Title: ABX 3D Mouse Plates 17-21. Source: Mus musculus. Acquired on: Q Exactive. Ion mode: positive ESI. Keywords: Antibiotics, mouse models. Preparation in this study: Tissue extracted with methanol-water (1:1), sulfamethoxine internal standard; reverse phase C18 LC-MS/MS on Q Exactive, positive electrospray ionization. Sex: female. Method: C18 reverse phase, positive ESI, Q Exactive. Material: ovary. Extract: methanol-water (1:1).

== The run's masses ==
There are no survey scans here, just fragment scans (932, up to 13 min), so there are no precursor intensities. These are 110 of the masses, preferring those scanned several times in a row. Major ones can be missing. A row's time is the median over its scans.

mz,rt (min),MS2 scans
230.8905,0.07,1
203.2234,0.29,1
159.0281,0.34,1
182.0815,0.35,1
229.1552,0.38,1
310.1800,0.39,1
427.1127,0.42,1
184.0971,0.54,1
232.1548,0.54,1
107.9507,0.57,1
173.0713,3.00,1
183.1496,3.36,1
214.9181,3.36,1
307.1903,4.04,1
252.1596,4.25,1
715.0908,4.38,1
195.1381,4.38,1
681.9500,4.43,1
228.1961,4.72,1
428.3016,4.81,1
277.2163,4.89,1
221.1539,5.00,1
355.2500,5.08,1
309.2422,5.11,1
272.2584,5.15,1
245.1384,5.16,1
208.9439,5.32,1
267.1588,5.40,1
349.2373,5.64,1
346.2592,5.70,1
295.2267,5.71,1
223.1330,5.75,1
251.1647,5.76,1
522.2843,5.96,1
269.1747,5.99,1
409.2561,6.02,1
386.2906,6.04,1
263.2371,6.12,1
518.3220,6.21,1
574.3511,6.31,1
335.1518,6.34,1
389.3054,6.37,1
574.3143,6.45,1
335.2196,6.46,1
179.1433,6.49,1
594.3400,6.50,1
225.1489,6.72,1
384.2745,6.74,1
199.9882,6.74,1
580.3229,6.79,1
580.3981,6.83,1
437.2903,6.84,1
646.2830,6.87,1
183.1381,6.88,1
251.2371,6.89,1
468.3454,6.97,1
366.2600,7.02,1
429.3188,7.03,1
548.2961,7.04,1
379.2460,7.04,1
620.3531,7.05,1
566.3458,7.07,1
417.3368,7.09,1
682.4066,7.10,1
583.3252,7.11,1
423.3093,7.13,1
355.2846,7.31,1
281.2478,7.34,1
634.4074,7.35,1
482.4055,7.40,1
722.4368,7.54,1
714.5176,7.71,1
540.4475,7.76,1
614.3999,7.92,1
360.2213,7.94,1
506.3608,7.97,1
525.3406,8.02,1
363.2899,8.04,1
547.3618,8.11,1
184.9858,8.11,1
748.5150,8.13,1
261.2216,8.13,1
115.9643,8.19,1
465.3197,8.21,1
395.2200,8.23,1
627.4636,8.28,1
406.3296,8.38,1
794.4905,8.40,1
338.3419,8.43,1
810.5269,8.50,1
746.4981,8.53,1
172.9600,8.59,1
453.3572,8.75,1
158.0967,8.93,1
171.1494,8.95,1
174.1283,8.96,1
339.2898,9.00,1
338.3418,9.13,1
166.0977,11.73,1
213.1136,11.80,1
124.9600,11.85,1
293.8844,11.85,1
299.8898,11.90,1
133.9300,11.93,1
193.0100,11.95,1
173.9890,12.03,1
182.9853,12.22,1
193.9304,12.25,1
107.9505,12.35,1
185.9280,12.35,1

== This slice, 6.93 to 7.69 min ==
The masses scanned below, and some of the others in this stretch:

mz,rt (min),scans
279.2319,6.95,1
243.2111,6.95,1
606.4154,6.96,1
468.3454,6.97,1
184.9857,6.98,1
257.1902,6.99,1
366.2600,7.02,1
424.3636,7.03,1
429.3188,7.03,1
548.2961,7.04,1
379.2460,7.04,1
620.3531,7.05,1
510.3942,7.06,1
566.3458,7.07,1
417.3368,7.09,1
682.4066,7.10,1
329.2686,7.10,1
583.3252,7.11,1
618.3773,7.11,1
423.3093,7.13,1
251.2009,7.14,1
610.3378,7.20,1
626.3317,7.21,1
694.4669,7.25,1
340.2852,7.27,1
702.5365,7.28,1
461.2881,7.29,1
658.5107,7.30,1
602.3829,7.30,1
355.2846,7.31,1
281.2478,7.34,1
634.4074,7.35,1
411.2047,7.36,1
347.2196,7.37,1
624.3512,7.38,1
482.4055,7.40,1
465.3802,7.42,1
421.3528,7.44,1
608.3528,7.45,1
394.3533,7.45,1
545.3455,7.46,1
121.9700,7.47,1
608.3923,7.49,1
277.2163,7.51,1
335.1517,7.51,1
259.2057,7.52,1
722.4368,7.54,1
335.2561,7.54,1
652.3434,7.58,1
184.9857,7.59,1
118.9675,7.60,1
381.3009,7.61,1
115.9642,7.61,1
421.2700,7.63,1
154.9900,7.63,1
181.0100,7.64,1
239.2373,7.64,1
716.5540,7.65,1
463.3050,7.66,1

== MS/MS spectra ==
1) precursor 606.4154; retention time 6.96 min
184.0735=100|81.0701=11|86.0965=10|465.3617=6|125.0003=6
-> Likely the lipid PC 23:1 (C31H60NO8P, [M+H]+). A better scan would help confirm this. Confidence 0.79.
Peaks:
  81.0701 C6H9+
  86.0965 C5H12N+
  125.0003 C2H6O4P+
  184.0735 C5H15NO4P+

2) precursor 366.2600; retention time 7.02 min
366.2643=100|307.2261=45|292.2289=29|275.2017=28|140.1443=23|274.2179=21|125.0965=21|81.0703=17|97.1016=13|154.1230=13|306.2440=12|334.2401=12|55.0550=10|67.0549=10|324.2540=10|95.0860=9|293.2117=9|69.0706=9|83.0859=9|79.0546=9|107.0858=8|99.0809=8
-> Small ions: 154.1230 C9H16NO+, 125.0965 C8H13O+, 107.0858 C8H11+, 99.0809 C6H11O+, 97.1016 C7H13+, 95.0860 C7H11+, 83.0859 C6H11+, 81.0703 C6H9+, 79.0546 C6H7+, 69.0706 C5H9+, 67.0549 C5H7+.

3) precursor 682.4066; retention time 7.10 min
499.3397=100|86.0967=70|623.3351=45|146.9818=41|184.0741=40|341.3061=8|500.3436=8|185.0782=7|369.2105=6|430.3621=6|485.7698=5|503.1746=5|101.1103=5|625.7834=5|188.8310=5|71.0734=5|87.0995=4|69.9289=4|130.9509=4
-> C34H62NNaO9P+; most likely C34H62NO9P as [M+Na]+. No structure assigned. Confidence 0.89. Class: Glycerophospholipids.
Peaks:
  86.0967 C5H12N+
  130.9509 CHNaO4P+
  146.9818 C2H5NaO4P+
  341.3061 C21H41O3+
  623.3351 C31H53NaO9P+ (C3H9N lost)

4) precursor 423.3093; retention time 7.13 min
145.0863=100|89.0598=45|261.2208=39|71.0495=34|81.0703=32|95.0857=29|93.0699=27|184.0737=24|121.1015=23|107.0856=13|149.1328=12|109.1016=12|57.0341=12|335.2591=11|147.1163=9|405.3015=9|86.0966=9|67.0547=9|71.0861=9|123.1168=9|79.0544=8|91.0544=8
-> Ion formula probably C25H43O5+.
Peaks:
  57.0341 C3H5O+
  67.0547 C5H7+
  71.0495 C4H7O+
  71.0861 C5H11+
  79.0544 C6H7+
  81.0703 C6H9+
  91.0544 C7H7+
  93.0699 C7H9+
  95.0857 C7H11+
  107.0856 C8H11+
  109.1016 C8H13+
  121.1015 C9H13+
  123.1168 C9H15+
  145.0863 C7H13O3+
  147.1163 C11H15+
  149.1328 C11H17+
  261.2208 C18H29O+ (C7H14O4 lost)
  335.2591 C21H35O3+ (C4H8O2 lost)
  405.3015 C25H41O4+ (H2O lost)

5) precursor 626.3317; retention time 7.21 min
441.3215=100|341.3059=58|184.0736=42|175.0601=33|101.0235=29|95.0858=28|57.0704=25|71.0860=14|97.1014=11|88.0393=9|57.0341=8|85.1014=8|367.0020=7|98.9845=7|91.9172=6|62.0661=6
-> Ion formula probably C28H53NO12P+. Confidence 0.62.
Peaks:
  57.0341 C3H5O+
  57.0704 C4H9+
  71.0860 C5H11+
  85.1014 C6H13+
  88.0393 C3H6NO2+
  95.0858 C7H11+
  97.1014 C7H13+
  98.9845 H4O4P+
  101.0235 C4H5O3+
  175.0601 C7H11O5+
  184.0736 C5H15NO4P+
  341.3059 C21H41O3+
  441.3215 C25H45O6+ (C3H8NO6P lost)

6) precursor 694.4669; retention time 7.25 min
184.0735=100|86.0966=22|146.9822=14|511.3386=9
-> Likely the lipid PC 27:1;O2 (C35H69NO10P, [M]+). Confidence 0.88.
Peaks:
  86.0966 C5H12N+
  184.0735 C5H15NO4P+
  511.3386 C25H52O8P+ (C10H17NO2 lost)

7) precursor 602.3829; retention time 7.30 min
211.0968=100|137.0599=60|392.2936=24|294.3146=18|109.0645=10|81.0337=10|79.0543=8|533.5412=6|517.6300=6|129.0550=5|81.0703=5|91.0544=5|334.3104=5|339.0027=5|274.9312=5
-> Likely the lipid PE 26:3 (C31H56NO8P, [M+H]+). Confidence 0.86.
Peaks:
  79.0543 C6H7+
  81.0337 C5H5O+
  81.0703 C6H9+
  91.0544 C7H7+
  109.0645 C7H9O+
  129.0550 C6H9O3+
  137.0599 C8H9O2+
  211.0968 C11H15O4+
  334.3104 C22H40NO+
  392.2936 C20H43NO4P+

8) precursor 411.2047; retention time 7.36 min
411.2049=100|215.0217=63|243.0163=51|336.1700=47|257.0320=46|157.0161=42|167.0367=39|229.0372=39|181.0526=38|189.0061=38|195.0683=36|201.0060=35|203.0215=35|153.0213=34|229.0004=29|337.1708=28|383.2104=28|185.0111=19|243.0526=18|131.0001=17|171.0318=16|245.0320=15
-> Reads as metal adduct ion. Confidence 0.74.

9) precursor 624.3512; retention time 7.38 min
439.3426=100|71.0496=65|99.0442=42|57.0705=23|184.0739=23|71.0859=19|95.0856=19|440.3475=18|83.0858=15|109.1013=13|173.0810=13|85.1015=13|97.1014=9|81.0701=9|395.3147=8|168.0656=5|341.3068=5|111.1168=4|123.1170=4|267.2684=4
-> Tentatively the lipid PS 23:1;O (C29H54NO11P, [M+H]+). Confidence 0.73.
Peaks:
  57.0705 C4H9+
  71.0496 C4H7O+
  71.0859 C5H11+
  81.0701 C6H9+
  83.0858 C6H11+
  85.1015 C6H13+
  95.0856 C7H11+
  97.1014 C7H13+
  99.0442 C5H7O2+
  109.1013 C8H13+
  111.1168 C8H15+
  123.1170 C9H15+
  168.0656 C8H10NO3+
  173.0810 C8H13O4+
  184.0739 C5H15NO4P+
  267.2684 C18H35O+
  341.3068 C21H41O3+
  395.3147 C24H43O4+
  439.3426 C26H47O5+ (C3H8NO6P lost)

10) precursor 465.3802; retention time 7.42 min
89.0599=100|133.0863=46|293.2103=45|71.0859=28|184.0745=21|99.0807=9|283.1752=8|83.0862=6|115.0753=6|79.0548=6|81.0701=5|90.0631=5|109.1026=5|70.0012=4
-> Tentatively CCCCCCCCCCCCCOCCOCCOCCOCCOCCOCCO or a related isomer (C25H52O7, [M+H]+). Confidence 0.53. Class: Organooxygen compounds.
Peaks:
  71.0859 C5H11+
  79.0548 C6H7+
  81.0701 C6H9+
  83.0862 C6H11+
  99.0807 C6H11O+
  115.0753 C6H11O2+
  283.1752 C12H27O7+ (C13H26 lost)

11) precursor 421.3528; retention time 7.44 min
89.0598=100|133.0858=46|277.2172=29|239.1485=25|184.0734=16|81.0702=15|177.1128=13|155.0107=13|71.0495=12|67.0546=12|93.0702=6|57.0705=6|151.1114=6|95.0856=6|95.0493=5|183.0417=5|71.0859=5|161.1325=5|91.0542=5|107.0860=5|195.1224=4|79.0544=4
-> C23H49O6+; most likely C23H48O6 as [M+H]+. No structure assigned. Confidence 0.89. Class: Organooxygen compounds.
Chance of each structure for C23H48O6 [M+H]+:
  2-[2-[2-[2-(2-tridecoxyethoxy)ethoxy]ethoxy]ethoxy]ethanol, CCCCCCCCCCCCCOCCOCCOCCOCCOCCO 16%
  CCCCCCCCCCCC(C)OCCOCCOCCOCCOCCO (in silico) 8%
  none of these 76%
Peaks:
  57.0705 C4H9+
  67.0546 C5H7+
  71.0495 C4H7O+
  71.0859 C5H11+
  79.0544 C6H7+
  81.0702 C6H9+
  91.0542 C7H7+
  93.0702 C7H9+
  95.0493 C6H7O+
  95.0856 C7H11+
  107.0860 C8H11+
  151.1114 C10H15O+
  161.1325 C12H17+
  195.1224 C8H19O5+
  239.1485 C10H23O6+ (C13H26 lost)

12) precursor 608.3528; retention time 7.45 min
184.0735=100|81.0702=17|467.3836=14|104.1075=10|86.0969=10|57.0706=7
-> Tentatively the lipid PE 24:2;O2 (C29H54NO10P, [M+H]+). Confidence 0.59.
Peaks:
  57.0706 C4H9+
  81.0702 C6H9+
  86.0969 C5H12N+
  104.1075 C5H14NO+
  184.0735 C5H15NO4P+

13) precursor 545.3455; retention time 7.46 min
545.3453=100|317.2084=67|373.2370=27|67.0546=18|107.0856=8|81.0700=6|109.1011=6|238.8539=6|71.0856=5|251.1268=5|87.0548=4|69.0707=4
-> Ion formula probably C30H50NaO7+.
Peaks:
  67.0546 C5H7+
  69.0707 C5H9+
  71.0856 C5H11+
  81.0700 C6H9+
  107.0856 C8H11+
  109.1011 C8H13+
  317.2084 C18H30NaO3+
  373.2370 C23H33O4+
  545.3453 C30H50NaO7+ precursor

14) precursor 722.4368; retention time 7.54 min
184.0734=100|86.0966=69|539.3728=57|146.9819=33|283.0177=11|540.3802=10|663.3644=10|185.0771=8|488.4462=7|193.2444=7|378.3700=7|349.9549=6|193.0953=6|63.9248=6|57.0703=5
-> Small ions: 86.0966 C5H12N+, 57.0703 C4H9+.

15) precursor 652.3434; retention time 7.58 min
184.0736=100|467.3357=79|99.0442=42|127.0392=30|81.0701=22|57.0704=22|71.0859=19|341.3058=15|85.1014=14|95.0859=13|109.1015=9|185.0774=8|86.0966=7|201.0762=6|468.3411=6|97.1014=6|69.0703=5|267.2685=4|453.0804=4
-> C30H55NO12P+; most likely C30H54NO12P as [M+H]+. No structure assigned. Confidence 0.91. Class: Glycerophospholipids.
Peaks:
  57.0704 C4H9+
  69.0703 C5H9+
  71.0859 C5H11+
  81.0701 C6H9+
  85.1014 C6H13+
  86.0966 C5H12N+
  95.0859 C7H11+
  97.1014 C7H13+
  99.0442 C5H7O2+
  109.1015 C8H13+
  127.0392 C6H7O3+
  184.0736 C5H15NO4P+
  201.0762 C9H13O5+
  267.2685 C18H35O+
  341.3058 C21H41O3+
  467.3357 C27H47O6+ (C3H8NO6P lost)

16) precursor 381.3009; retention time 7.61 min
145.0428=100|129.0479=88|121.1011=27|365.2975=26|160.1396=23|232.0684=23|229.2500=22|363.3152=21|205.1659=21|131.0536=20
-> The ion is C23H41O4+. A better scan would help confirm this.

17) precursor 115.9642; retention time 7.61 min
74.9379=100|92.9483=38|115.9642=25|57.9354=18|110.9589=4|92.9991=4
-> Reads as inorganic or metal-containing ion. Confidence 0.80.

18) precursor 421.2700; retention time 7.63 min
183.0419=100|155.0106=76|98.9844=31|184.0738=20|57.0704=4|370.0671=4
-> Ion formula probably C21H42O6P+. Confidence 0.58.
Peaks:
  57.0704 C4H9+
  98.9844 H4O4P+
  155.0106 C3H8O5P+
  183.0419 C5H12O5P+

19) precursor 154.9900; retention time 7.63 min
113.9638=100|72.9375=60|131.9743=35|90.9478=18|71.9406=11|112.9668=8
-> Reads as inorganic or metal-containing ion. Confidence 0.80.

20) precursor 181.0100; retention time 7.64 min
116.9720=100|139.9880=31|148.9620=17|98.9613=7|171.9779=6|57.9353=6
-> Reads as inorganic or metal-containing ion. Confidence 0.80.

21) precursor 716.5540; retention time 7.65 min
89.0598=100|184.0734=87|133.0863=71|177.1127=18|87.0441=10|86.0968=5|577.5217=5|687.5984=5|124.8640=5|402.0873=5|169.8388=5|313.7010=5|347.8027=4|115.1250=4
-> Small ions: 133.0863 C6H13O3+, 89.0598 C4H9O2+, 87.0441 C4H7O2+, 86.0968 C5H12N+.

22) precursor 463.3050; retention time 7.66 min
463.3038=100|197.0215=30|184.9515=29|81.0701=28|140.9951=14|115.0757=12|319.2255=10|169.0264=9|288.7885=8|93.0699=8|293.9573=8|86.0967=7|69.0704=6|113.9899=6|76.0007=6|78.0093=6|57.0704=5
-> Small ions: 115.0757 C6H11O2+, 93.0699 C7H9+, 86.0967 C5H12N+, 81.0701 C6H9+, 69.0704 C5H9+, 57.0704 C4H9+.

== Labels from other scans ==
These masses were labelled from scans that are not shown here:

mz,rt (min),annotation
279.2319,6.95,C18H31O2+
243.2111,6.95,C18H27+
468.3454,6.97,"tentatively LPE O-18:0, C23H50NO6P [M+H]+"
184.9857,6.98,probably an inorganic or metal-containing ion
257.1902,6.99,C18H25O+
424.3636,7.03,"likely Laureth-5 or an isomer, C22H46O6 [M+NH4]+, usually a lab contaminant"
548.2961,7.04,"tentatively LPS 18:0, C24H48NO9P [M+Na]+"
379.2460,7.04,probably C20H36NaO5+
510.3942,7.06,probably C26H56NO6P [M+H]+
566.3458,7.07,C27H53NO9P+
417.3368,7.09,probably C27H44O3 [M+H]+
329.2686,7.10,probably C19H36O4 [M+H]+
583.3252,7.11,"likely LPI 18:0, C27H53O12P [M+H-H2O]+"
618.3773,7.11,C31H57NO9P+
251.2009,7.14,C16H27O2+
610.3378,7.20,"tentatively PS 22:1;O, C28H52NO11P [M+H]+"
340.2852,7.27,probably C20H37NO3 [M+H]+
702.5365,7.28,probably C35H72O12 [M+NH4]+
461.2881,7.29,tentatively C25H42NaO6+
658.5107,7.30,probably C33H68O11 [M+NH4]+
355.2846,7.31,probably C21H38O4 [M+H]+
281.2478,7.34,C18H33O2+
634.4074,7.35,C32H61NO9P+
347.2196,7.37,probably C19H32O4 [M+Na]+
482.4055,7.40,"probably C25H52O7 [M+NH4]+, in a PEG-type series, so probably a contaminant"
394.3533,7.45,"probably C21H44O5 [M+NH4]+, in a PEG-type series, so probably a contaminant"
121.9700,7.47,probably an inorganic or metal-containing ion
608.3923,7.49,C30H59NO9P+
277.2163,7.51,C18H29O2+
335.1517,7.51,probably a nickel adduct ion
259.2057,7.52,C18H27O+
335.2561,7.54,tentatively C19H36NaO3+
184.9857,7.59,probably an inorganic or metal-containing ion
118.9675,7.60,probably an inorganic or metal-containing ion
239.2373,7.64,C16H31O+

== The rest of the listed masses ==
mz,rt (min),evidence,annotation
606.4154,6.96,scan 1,"likely PC 23:1, C31H60NO8P [M+H]+"
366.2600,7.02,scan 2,unlabelled
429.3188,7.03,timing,"probably [M+Na]+ of the molecule that gives 424.3636 (likely Laureth-5 or an isomer), usually a lab contaminant"
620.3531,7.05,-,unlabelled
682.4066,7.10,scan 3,probably C34H62NO9P [M+Na]+
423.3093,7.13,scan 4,tentatively C25H43O5+
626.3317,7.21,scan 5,tentatively C28H53NO12P+
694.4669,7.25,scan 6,"likely PC 27:1;O2, C35H69NO10P [M]+"
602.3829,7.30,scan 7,"likely PE 26:3, C31H56NO8P [M+H]+"
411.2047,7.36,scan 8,probably a metal adduct ion
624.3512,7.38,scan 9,"tentatively PS 23:1;O, C29H54NO11P [M+H]+"
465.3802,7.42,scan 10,"tentatively CCCCCCCCCCCCCOCCOCCOCCOCCOCCOCCO or an isomer, C25H52O7 [M+H]+, usually a lab contaminant"
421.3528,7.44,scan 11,probably C23H48O6 [M+H]+
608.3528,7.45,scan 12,"tentatively PE 24:2;O2, C29H54NO10P [M+H]+"
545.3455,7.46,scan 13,tentatively C30H50NaO7+
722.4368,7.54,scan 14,unlabelled
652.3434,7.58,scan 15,probably C30H54NO12P [M+H]+
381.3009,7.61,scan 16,probably C23H41O4+
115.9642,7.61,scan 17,probably an inorganic or metal-containing ion
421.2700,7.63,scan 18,tentatively C21H42O6P+
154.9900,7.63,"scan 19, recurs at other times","probably an inorganic or metal-containing ion (perhaps background, or a peak's tail)"
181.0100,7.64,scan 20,probably an inorganic or metal-containing ion
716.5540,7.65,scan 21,unlabelled
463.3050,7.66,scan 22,unlabelled

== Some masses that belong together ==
- At 7.03 min, 2 masses probably come from one molecule, likely Laureth-5 or an isomer (C22H46O6), usually a lab contaminant: 424.3636 [M+NH4]+ and 429.3188 [M+Na]+.